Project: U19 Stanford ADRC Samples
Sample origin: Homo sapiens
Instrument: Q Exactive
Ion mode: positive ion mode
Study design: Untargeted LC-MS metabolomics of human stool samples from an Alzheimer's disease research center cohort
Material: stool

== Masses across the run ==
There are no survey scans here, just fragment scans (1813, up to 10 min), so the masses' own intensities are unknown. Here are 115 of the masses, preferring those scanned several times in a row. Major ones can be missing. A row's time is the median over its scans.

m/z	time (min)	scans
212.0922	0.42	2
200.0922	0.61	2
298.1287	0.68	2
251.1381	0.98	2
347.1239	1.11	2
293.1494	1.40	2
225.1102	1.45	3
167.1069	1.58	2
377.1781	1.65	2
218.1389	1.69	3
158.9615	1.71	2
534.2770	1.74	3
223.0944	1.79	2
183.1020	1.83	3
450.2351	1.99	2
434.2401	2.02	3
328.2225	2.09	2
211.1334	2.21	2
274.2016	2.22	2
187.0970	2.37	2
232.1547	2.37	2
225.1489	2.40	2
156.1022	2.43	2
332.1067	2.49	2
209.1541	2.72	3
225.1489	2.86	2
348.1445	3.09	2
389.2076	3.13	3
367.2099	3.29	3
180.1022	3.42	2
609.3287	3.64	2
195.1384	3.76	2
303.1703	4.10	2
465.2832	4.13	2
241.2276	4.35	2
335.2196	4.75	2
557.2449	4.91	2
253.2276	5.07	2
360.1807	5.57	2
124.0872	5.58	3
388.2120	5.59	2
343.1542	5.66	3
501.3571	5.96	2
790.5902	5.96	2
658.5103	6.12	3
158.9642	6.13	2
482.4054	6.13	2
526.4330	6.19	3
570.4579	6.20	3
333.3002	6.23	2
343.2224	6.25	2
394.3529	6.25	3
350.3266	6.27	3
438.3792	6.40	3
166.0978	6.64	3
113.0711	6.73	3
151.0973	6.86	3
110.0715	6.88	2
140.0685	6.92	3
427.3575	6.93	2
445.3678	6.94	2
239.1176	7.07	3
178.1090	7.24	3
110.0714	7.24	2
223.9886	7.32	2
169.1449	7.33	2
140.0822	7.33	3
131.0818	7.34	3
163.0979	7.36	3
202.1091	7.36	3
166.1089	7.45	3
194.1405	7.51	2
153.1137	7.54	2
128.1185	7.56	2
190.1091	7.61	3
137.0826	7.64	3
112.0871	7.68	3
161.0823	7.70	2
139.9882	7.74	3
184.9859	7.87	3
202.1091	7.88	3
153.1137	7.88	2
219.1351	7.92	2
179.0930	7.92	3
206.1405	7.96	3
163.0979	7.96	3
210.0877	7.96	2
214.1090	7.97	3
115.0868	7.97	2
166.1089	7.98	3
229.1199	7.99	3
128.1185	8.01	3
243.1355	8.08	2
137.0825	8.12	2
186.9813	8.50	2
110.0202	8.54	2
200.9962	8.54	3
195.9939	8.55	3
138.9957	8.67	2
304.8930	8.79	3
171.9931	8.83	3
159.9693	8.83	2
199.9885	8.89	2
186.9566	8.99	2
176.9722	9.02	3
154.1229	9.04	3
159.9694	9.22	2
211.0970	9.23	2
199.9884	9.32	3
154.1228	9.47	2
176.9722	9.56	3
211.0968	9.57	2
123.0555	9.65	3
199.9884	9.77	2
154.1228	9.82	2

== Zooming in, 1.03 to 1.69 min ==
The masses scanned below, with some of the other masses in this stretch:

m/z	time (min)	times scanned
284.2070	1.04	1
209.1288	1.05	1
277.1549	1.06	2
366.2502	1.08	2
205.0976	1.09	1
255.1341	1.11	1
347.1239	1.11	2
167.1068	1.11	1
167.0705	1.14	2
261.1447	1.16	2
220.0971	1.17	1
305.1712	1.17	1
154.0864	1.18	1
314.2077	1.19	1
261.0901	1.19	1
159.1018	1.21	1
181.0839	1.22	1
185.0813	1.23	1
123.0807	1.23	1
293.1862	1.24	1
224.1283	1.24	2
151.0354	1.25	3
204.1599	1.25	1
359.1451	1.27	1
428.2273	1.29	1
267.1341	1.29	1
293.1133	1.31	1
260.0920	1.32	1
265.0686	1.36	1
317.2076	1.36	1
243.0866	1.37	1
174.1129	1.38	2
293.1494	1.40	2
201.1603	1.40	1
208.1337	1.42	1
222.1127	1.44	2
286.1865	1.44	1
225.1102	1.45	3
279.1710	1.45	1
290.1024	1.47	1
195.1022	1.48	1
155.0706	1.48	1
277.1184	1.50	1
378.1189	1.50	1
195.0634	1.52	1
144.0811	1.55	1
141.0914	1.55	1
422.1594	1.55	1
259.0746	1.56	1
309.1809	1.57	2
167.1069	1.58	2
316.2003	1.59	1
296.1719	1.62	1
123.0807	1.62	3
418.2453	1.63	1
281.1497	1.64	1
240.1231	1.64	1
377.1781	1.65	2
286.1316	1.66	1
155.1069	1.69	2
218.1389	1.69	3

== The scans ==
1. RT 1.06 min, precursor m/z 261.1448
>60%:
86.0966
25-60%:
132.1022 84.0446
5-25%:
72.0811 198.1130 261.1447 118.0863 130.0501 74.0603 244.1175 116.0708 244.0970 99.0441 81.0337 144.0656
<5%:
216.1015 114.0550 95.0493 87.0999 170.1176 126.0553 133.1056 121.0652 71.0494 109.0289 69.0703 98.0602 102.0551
Tentative: gamma-Glutamylleucine (C11H20N2O5, [M+H]+), CC(C)CC(NC(=O)CCC(N)C(=O)O)C(=O)O, or a close isomer. Class: Organic acids and derivatives / Carboxylic acids and derivatives.
Assigned peaks: 261.1447: precursor | 244.1175: C11H18NO5+ | 198.1130: C10H16NO3+ | 170.1176: C9H16NO2+ | 132.1022: C6H14NO2+ | 130.0501: C5H8NO3+ | 102.0551: C4H8NO2+ | 86.0966: C5H12N+ | 84.0446: C4H6NO+

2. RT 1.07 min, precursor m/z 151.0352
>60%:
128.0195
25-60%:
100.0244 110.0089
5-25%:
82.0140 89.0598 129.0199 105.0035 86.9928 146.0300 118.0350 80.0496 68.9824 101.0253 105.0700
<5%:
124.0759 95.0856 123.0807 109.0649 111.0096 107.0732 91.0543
Reads as magnesium adduct ion (MgC5H7N2O2+). Confidence 0.79.

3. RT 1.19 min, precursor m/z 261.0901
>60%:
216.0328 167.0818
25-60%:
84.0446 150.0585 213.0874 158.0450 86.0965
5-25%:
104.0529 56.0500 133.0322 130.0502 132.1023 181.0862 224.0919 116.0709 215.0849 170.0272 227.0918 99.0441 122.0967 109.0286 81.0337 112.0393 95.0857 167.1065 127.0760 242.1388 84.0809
C10H17N2O4S+; most likely C10H16N2O4S as [M+H]+. No structure assigned. Confidence 0.76. Likely class: Carboxylic acids and derivatives.
Assigned peaks: 216.0328: C8H10NO4S+ | 215.0849: C9H15N2O2S+ | 213.0874: C9H13N2O4+ | 181.0862: C10H13O3+ | 170.0272: C7H8NO2S+ | 167.1065: C10H15O2+ | 167.0818: C8H11N2O2+ | 158.0450: C6H8NO4+ | 150.0585: C5H12NO2S+ | 133.0322: C5H9O2S+ | 132.1023: C6H14NO2+ | 130.0502: C5H8NO3+ | 127.0760: C7H11O2+ | 122.0967: C8H12N+ | 116.0709: C5H10NO2+ | 112.0393: C5H6NO2+ | 109.0286: C6H5O2+ | 104.0529: C4H10NS+ | 99.0441: C5H7O2+ | 95.0857: C7H11+ | 86.0965: C5H12N+ | 84.0809: C5H10N+ | 84.0446: C4H6NO+ | 81.0337: C5H5O+ | 56.0500: C3H6N+

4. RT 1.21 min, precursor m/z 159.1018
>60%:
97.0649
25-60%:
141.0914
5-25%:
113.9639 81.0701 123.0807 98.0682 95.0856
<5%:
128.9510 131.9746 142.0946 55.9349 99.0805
C8H15O3+; most likely C8H14O3 as [M+H]+. No structure assigned. Confidence 0.95.
Assigned peaks: 141.0914: C8H13O2+ | 123.0807: C8H11O+ | 97.0649: C6H9O+ | 95.0856: C7H11+ | 81.0701: C6H9+

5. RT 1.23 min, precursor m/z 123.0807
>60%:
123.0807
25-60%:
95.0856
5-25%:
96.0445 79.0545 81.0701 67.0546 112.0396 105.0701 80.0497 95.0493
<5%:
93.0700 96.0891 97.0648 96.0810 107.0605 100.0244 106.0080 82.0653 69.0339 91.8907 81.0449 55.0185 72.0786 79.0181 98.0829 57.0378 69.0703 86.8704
Ion formula C8H11O+; adduct and structure open. Confidence 0.99.
Assigned peaks: 123.0807: precursor | 105.0701: C8H9+ | 97.0648: C6H9O+ | 95.0856: C7H11+ | 95.0493: C6H7O+ | 93.0700: C7H9+ | 81.0701: C6H9+ | 79.0545: C6H7+ | 79.0181: C5H3O+ | 69.0339: C4H5O+ | 67.0546: C5H7+ | 55.0185: C3H3O+

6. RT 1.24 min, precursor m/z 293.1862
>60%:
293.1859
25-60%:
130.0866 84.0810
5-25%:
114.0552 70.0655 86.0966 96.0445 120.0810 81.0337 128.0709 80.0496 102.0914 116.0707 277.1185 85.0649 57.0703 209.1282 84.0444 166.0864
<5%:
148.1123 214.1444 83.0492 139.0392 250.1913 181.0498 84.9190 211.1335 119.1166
Best ion formula, uncertain: C16H25N2O3+. Confidence 0.81.
Assigned peaks: 293.1859: precursor | 214.1444: C11H20NO3+ | 211.1335: C12H19O3+ | 209.1282: C11H17N2O2+ | 166.0864: C9H12NO2+ | 148.1123: C10H14N+ | 139.0392: C7H7O3+ | 130.0866: C6H12NO2+ | 128.0709: C6H10NO2+ | 120.0810: C8H10N+ | 116.0707: C5H10NO2+ | 114.0552: C5H8NO2+ | 102.0914: C5H12NO+ | 96.0445: C5H6NO+ | 86.0966: C5H12N+ | 85.0649: C5H9O+ | 84.0810: C5H10N+ | 84.0444: C4H6NO+ | 83.0492: C5H7O+ | 81.0337: C5H5O+ | 80.0496: C5H6N+ | 70.0655: C4H8N+ | 57.0703: C4H9+

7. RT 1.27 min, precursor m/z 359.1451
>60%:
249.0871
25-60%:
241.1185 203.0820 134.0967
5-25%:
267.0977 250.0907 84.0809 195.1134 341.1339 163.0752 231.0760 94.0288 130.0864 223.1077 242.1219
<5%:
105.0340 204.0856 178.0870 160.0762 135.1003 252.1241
C15H23N2O8+; most likely C15H22N2O8 as [M+H]+. No structure assigned. Confidence 0.83.
Assigned peaks: 341.1339: C15H21N2O7+ | 267.0977: C12H15N2O5+ | 249.0871: C12H13N2O4+ | 241.1185: C11H17N2O4+ | 231.0760: C12H11N2O3+ | 223.1077: C11H15N2O3+ | 195.1134: C10H15N2O2+ | 178.0870: C10H12NO2+ | 163.0752: C10H11O2+ | 134.0967: C9H12N+ | 130.0864: C6H12NO2+ | 105.0340: C7H5O+ | 94.0288: C5H4NO+ | 84.0809: C5H10N+

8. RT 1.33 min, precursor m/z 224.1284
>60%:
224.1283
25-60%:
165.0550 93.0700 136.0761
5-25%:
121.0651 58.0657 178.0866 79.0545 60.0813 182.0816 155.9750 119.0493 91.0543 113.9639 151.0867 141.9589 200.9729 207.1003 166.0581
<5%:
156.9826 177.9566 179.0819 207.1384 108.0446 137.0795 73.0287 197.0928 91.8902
Ion formula C12H18NO3+; adduct and structure open. Confidence 1.00.
Assigned peaks: 224.1283: precursor | 182.0816: C9H12NO3+ | 178.0866: C10H12NO2+ | 165.0550: C9H9O3+ | 136.0761: C8H10NO+ | 121.0651: C8H9O+ | 119.0493: C8H7O+ | 108.0446: C6H6NO+ | 93.0700: C7H9+ | 91.0543: C7H7+ | 79.0545: C6H7+ | 73.0287: C3H5O2+ | 60.0813: C3H10N+ | 58.0657: C3H8N+

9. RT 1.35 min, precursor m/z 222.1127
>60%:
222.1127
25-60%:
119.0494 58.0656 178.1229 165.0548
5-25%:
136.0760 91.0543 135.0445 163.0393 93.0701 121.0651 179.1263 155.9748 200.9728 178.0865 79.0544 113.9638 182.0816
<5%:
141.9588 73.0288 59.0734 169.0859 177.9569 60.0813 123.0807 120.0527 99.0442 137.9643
Ion formula C12H16NO3+; adduct and structure open. Confidence 1.00.
Assigned peaks: 222.1127: precursor | 182.0816: C9H12NO3+ | 178.1229: C11H16NO+ | 178.0865: C10H12NO2+ | 169.0859: C9H13O3+ | 165.0548: C9H9O3+ | 163.0393: C9H7O3+ | 136.0760: C8H10NO+ | 135.0445: C8H7O2+ | 123.0807: C8H11O+ | 121.0651: C8H9O+ | 119.0494: C8H7O+ | 99.0442: C5H7O2+ | 93.0701: C7H9+ | 91.0543: C7H7+ | 79.0544: C6H7+ | 73.0288: C3H5O2+ | 60.0813: C3H10N+ | 58.0656: C3H8N+

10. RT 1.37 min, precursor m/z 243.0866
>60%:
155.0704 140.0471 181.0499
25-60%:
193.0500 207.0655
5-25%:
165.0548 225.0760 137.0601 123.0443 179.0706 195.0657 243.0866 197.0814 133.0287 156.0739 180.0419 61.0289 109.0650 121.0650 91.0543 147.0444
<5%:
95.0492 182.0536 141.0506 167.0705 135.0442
C11H15O6+; most likely C11H14O6 as [M+H]+. No structure assigned. Confidence 0.98. Likely class: Organooxygen compounds.
Candidates for C11H14O6 [M+H]+, with the chance of each: 2,3-dihydroxy-1-(4-hydroxy-3,5-dimethoxyphenyl)propan-1-one, COc1cc(C(=O)C(O)CO)cc(OC)c1O, p=48% | methyl 2-hydroxy-2-(4-hydroxy-3,5-dimethoxyphenyl)acetate, COC(=O)C(O)c1cc(OC)c(O)c(OC)c1, p=4% | not listed, p=48%
Assigned peaks: 243.0866: precursor | 225.0760: C11H13O5+ | 207.0655: C11H11O4+ | 197.0814: C10H13O4+ | 195.0657: C10H11O4+ | 193.0500: C10H9O4+ | 181.0499: C9H9O4+ | 179.0706: C10H11O3+ | 165.0548: C9H9O3+ | 155.0704: C8H11O3+ | 147.0444: C9H7O2+ | 140.0471: C7H8O3+• | 137.0601: C8H9O2+ | 133.0287: C8H5O2+ | 123.0443: C7H7O2+ | 121.0650: C8H9O+ | 109.0650: C7H9O+ | 95.0492: C6H7O+ | 91.0543: C7H7+ | 61.0289: C2H5O2+

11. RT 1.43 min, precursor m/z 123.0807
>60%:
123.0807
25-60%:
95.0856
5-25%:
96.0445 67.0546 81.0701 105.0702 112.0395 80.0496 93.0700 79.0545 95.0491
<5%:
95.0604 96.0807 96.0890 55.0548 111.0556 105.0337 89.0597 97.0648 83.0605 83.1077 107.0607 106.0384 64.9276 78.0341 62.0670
Ion formula C8H11O+; adduct and structure open. Confidence 0.99.
Assigned peaks: 123.0807: precursor | 105.0702: C8H9+ | 97.0648: C6H9O+ | 95.0856: C7H11+ | 95.0491: C6H7O+ | 93.0700: C7H9+ | 81.0701: C6H9+ | 79.0545: C6H7+ | 67.0546: C5H7+ | 55.0548: C4H7+

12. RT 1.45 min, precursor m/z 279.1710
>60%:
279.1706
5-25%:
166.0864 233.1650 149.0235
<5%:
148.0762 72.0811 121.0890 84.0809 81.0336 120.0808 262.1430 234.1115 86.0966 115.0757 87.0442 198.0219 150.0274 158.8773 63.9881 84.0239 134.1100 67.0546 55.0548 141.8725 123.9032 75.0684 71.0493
C15H23N2O3+; most likely C15H22N2O3 as [M+H]+. No structure assigned. Confidence 0.72. Likely class: Carboxylic acids and derivatives.
Assigned peaks: 279.1706: precursor | 262.1430: C15H20NO3+ | 233.1650: C14H21N2O+ | 166.0864: C9H12NO2+ | 149.0235: C8H5O3+ | 148.0762: C9H10NO+ | 121.0890: C8H11N+• | 120.0808: C8H10N+ | 115.0757: C6H11O2+ | 87.0442: C4H7O2+ | 86.0966: C5H12N+ | 84.0809: C5H10N+ | 81.0336: C5H5O+ | 72.0811: C4H10N+ | 71.0493: C4H7O+ | 67.0546: C5H7+ | 55.0548: C4H7+

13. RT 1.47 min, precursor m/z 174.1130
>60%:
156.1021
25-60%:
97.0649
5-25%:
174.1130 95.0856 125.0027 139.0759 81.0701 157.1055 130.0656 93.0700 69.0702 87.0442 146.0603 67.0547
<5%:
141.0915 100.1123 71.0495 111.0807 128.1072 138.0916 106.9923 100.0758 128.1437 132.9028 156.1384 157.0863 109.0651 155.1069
Ion formula C8H16NO3+; adduct and structure open. Confidence 0.94.
Assigned peaks: 174.1130: precursor | 156.1021: C8H14NO2+ | 139.0759: C8H11O2+ | 138.0916: C8H12NO+ | 128.1072: C7H14NO+ | 111.0807: C7H11O+ | 100.1123: C6H14N+ | 100.0758: C5H10NO+ | 97.0649: C6H9O+ | 95.0856: C7H11+ | 93.0700: C7H9+ | 87.0442: C4H7O2+ | 81.0701: C6H9+ | 71.0495: C4H7O+ | 69.0702: C5H9+ | 67.0547: C5H7+

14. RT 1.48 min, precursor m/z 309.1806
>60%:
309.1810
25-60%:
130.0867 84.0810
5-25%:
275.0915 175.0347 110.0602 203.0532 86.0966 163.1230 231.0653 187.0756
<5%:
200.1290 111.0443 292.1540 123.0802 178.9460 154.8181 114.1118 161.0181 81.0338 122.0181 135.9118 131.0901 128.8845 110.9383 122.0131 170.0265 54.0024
C16H25N2O4+; most likely C16H24N2O4 as [M+H]+. No structure assigned. Confidence 0.78.
Assigned peaks: 309.1810: precursor | 292.1540: C16H22NO4+ | 200.1290: C10H18NO3+ | 163.1230: C10H15N2+ | 130.0867: C6H12NO2+ | 123.0802: C8H11O+ | 111.0443: C6H7O2+ | 110.0602: C6H8NO+ | 86.0966: C5H12N+ | 84.0810: C5H10N+ | 81.0338: C5H5O+

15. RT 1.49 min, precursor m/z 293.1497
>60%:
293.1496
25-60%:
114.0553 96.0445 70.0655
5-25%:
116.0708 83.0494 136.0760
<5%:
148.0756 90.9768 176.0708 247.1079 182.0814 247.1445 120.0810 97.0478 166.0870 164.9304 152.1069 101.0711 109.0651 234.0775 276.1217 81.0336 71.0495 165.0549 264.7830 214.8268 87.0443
Best ion formula, uncertain: C15H21N2O4+. Confidence 0.85.
Assigned peaks: 293.1496: precursor | 247.1445: C14H19N2O2+ | 247.1079: C13H15N2O3+ | 234.0775: C12H12NO4+ | 182.0814: C9H12NO3+ | 176.0708: C10H10NO2+ | 166.0870: C9H12NO2+ | 165.0549: C9H9O3+ | 152.1069: C9H14NO+ | 148.0756: C9H10NO+ | 136.0760: C8H10NO+ | 120.0810: C8H10N+ | 116.0708: C5H10NO2+ | 114.0553: C5H8NO2+ | 109.0651: C7H9O+ | 101.0711: C4H9N2O+ | 96.0445: C5H6NO+ | 87.0443: C4H7O2+ | 83.0494: C5H7O+ | 81.0336: C5H5O+ | 71.0495: C4H7O+ | 70.0655: C4H8N+

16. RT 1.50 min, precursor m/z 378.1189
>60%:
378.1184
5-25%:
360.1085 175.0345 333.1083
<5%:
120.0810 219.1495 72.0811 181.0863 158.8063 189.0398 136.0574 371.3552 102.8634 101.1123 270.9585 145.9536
Best ion formula, uncertain: C18H20NO8+. Another ion of the same compound would help confirm this.

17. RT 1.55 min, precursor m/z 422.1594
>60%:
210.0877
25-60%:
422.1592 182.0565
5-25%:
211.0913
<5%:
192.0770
[M+H]+ of C19H24ClN5O4; best candidate, uncertain: O=c1n(CCCN2CCN(c3ccc(O)c(Cl)c3)CC2)nc2n1C=CC(O)C2O. Confidence 0.50. Likely class: Diazinanes.
Candidates for C19H24ClN5O4 [M+H]+, with the chance of each: O=c1n(CCCN2CCN(c3ccc(O)c(Cl)c3)CC2)nc2n1C=CC(O)C2O, p=50% | not listed, p=50%
Assigned peaks: 422.1592: precursor | 210.0877: C9H12N3O3+ | 192.0770: C9H10N3O2+ | 182.0565: C7H8N3O3+

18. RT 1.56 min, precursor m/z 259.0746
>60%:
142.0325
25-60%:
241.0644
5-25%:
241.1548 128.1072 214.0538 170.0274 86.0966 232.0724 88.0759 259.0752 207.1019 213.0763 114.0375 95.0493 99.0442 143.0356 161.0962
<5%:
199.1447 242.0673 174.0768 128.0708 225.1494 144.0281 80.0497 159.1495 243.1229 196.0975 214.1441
C10H15N2O4S+; most likely C10H14N2O4S as [M+H]+. No structure assigned. Confidence 0.77.
Assigned peaks: 259.0752: precursor | 241.0644: C10H13N2O3S+ | 214.0538: C9H12NO3S+ | 196.0975: C10H14NO3+ | 174.0768: C7H12NO4+ | 170.0274: C7H8NO2S+ | 142.0325: C6H8NOS+ | 128.1072: C7H14NO+ | 128.0708: C6H10NO2+ | 114.0375: C5H8NS+ | 99.0442: C5H7O2+ | 95.0493: C6H7O+ | 88.0759: C4H10NO+ | 86.0966: C5H12N+ | 80.0497: C5H6N+

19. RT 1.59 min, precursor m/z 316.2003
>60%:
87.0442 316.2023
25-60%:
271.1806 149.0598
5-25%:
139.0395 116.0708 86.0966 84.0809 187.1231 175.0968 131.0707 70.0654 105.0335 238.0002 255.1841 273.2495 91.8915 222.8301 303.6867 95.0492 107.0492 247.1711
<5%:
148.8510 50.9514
Low-mass fragments fit 116.0708 C5H10NO2+, 107.0492 C7H7O+, 95.0492 C6H7O+, 87.0442 C4H7O2+, 86.0966 C5H12N+, 84.0809 C5H10N+, 70.0654 C4H8N+. Possible markers: 86.0966 (leucine or isoleucine immonium), 84.0809 (lysine or pipecolate immonium).

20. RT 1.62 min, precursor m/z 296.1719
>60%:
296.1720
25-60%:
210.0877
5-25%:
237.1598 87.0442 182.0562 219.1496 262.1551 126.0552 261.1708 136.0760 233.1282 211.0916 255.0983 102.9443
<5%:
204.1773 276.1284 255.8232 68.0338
Low-mass fragments fit 136.0760 C8H10NO+, 87.0442 C4H7O2+.

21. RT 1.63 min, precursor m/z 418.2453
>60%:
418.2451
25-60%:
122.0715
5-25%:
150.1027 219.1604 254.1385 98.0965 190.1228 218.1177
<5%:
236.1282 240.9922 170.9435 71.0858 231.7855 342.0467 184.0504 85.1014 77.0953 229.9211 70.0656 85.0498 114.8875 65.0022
Tentatively O=C1C(O)C2(CCCC2)C(O)C(=O)N1CCCCN1CCN(c2ncccn2)CC1 or a related isomer (C21H31N5O4, [M+H]+). Confidence 0.51. Likely class: Diazinanes.
Candidates for C21H31N5O4 [M+H]+, with the chance of each: O=C1C(O)C2(CCCC2)C(O)C(=O)N1CCCCN1CCN(c2ncccn2)CC1, p=35% | O=C1CC2(CCCC2O)C(O)C(=O)N1CCCCN1CCN(c2ncccn2)CC1 (in silico), p=5% | O=C1CC2(CCCC2(O)O)CC(=O)N1CCCCN1CCN(c2ncccn2)CC1, p=4% | not listed, p=56%
Assigned peaks: 418.2451: precursor | 254.1385: C13H20NO4+ | 236.1282: C13H18NO3+ | 218.1177: C13H16NO2+ | 190.1228: C12H16NO+ | 184.0504: C10H6N3O+ | 150.1027: C8H12N3+ | 122.0715: C6H8N3+ | 98.0965: C6H12N+ | 85.1014: C6H13+ | 71.0858: C5H11+ | 70.0656: C4H8N+ | 65.0022: C4HO+

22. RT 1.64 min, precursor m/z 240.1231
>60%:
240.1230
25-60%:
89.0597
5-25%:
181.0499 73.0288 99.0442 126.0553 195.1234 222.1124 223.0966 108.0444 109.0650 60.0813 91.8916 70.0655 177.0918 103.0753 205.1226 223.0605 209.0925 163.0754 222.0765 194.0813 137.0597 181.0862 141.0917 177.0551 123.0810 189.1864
Best ion formula, uncertain: C12H18NO4+. Confidence 0.87.
Assigned peaks: 240.1230: precursor | 223.0966: C12H15O4+ | 222.1124: C12H16NO3+ | 194.0813: C10H12NO3+ | 181.0862: C10H13O3+ | 181.0499: C9H9O4+ | 177.0918: C11H13O2+ | 177.0551: C10H9O3+ | 163.0754: C10H11O2+ | 141.0917: C8H13O2+ | 137.0597: C8H9O2+ | 126.0553: C6H8NO2+ | 123.0810: C8H11O+ | 109.0650: C7H9O+ | 108.0444: C6H6NO+ | 103.0753: C5H11O2+ | 99.0442: C5H7O2+ | 89.0597: C4H9O2+ | 73.0288: C3H5O2+ | 70.0655: C4H8N+ | 60.0813: C3H10N+

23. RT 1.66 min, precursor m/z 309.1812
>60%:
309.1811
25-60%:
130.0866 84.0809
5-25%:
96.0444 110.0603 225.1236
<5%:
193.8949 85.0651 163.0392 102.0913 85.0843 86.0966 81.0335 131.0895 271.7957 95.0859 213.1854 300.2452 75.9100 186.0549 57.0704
Ion formula C16H25N2O4+; adduct and structure open. Confidence 0.95.
Assigned peaks: 309.1811: precursor | 225.1236: C11H17N2O3+ | 213.1854: C13H25O2+ | 163.0392: C9H7O3+ | 130.0866: C6H12NO2+ | 110.0603: C6H8NO+ | 102.0913: C5H12NO+ | 96.0444: C5H6NO+ | 95.0859: C7H11+ | 86.0966: C5H12N+ | 85.0651: C5H9O+ | 84.0809: C5H10N+ | 81.0335: C5H5O+ | 57.0704: C4H9+

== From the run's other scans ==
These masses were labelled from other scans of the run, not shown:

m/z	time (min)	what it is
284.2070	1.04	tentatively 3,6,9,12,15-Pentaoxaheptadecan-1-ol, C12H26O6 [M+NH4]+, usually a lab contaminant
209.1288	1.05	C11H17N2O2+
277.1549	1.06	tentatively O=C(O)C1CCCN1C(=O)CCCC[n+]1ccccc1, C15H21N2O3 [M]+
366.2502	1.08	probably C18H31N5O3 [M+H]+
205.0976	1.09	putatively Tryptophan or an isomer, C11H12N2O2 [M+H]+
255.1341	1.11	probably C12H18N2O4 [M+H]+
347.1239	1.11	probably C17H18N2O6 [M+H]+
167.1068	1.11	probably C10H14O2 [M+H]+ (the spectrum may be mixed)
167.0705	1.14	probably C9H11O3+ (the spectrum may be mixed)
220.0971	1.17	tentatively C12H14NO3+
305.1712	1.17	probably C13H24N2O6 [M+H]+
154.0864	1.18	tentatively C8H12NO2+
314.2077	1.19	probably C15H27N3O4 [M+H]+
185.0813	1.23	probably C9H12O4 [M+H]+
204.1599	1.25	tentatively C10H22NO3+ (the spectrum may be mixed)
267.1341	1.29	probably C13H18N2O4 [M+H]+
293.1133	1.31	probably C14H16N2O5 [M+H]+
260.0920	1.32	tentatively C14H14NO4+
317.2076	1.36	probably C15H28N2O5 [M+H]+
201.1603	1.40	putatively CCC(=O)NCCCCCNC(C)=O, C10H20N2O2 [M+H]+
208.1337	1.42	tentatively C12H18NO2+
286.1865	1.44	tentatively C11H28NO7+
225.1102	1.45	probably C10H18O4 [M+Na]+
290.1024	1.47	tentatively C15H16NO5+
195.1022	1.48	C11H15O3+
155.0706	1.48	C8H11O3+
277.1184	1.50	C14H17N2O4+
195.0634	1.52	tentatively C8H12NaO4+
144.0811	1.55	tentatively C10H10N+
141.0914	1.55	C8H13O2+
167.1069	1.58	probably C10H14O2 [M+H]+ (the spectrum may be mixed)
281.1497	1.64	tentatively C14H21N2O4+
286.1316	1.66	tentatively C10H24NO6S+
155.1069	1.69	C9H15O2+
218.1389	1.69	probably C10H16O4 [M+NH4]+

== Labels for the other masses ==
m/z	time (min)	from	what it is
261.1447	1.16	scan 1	tentatively gamma-Glutamylleucine or an isomer, C11H20N2O5 [M+H]+
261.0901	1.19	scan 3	probably C10H16N2O4S [M+H]+
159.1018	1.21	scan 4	probably C8H14O3 [M+H]+
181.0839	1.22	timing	probably [M+Na]+ of the molecule that gives 159.1018 (C8H14O3)
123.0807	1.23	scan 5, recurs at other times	C8H11O+ (perhaps background, or a peak's tail)
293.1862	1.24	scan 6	tentatively C16H25N2O3+
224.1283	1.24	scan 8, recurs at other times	C12H18NO3+ (perhaps background, or a peak's tail)
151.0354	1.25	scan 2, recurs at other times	probably a magnesium adduct ion (perhaps background, or a peak's tail)
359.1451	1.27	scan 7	probably C15H22N2O8 [M+H]+
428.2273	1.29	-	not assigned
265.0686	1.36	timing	probably [M+Na]+ of the molecule that gives 243.0866 (C11H14O6)
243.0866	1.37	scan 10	probably C11H14O6 [M+H]+
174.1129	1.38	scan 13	C8H16NO3+
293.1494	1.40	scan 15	tentatively C15H21N2O4+
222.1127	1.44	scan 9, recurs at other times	C12H16NO3+ (perhaps background, or a peak's tail)
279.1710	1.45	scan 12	probably C15H22N2O3 [M+H]+
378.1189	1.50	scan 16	tentatively C18H20NO8+
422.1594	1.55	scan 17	tentatively O=c1n(CCCN2CCN(c3ccc(O)c(Cl)c3)CC2)nc2n1C=CC(O)C2O, C19H24ClN5O4 [M+H]+
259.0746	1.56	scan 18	probably C10H14N2O4S [M+H]+
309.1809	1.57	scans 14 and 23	probably C16H24N2O4 [M+H]+
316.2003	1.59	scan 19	not assigned
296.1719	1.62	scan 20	not assigned
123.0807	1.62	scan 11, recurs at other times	C8H11O+ (perhaps background, or a peak's tail)
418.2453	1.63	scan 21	tentatively O=C1C(O)C2(CCCC2)C(O)C(=O)N1CCCCN1CCN(c2ncccn2)CC1 or an isomer, C21H31N5O4 [M+H]+
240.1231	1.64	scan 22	tentatively C12H18NO4+
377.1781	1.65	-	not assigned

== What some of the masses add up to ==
- At 1.21 min, 2 masses probably come from one molecule, C8H14O3: 159.1018 [M+H]+ and 181.0839 [M+Na]+.
- At 1.37 min, 2 masses probably come from one molecule, C11H14O6: 243.0866 [M+H]+ and 265.0686 [M+Na]+.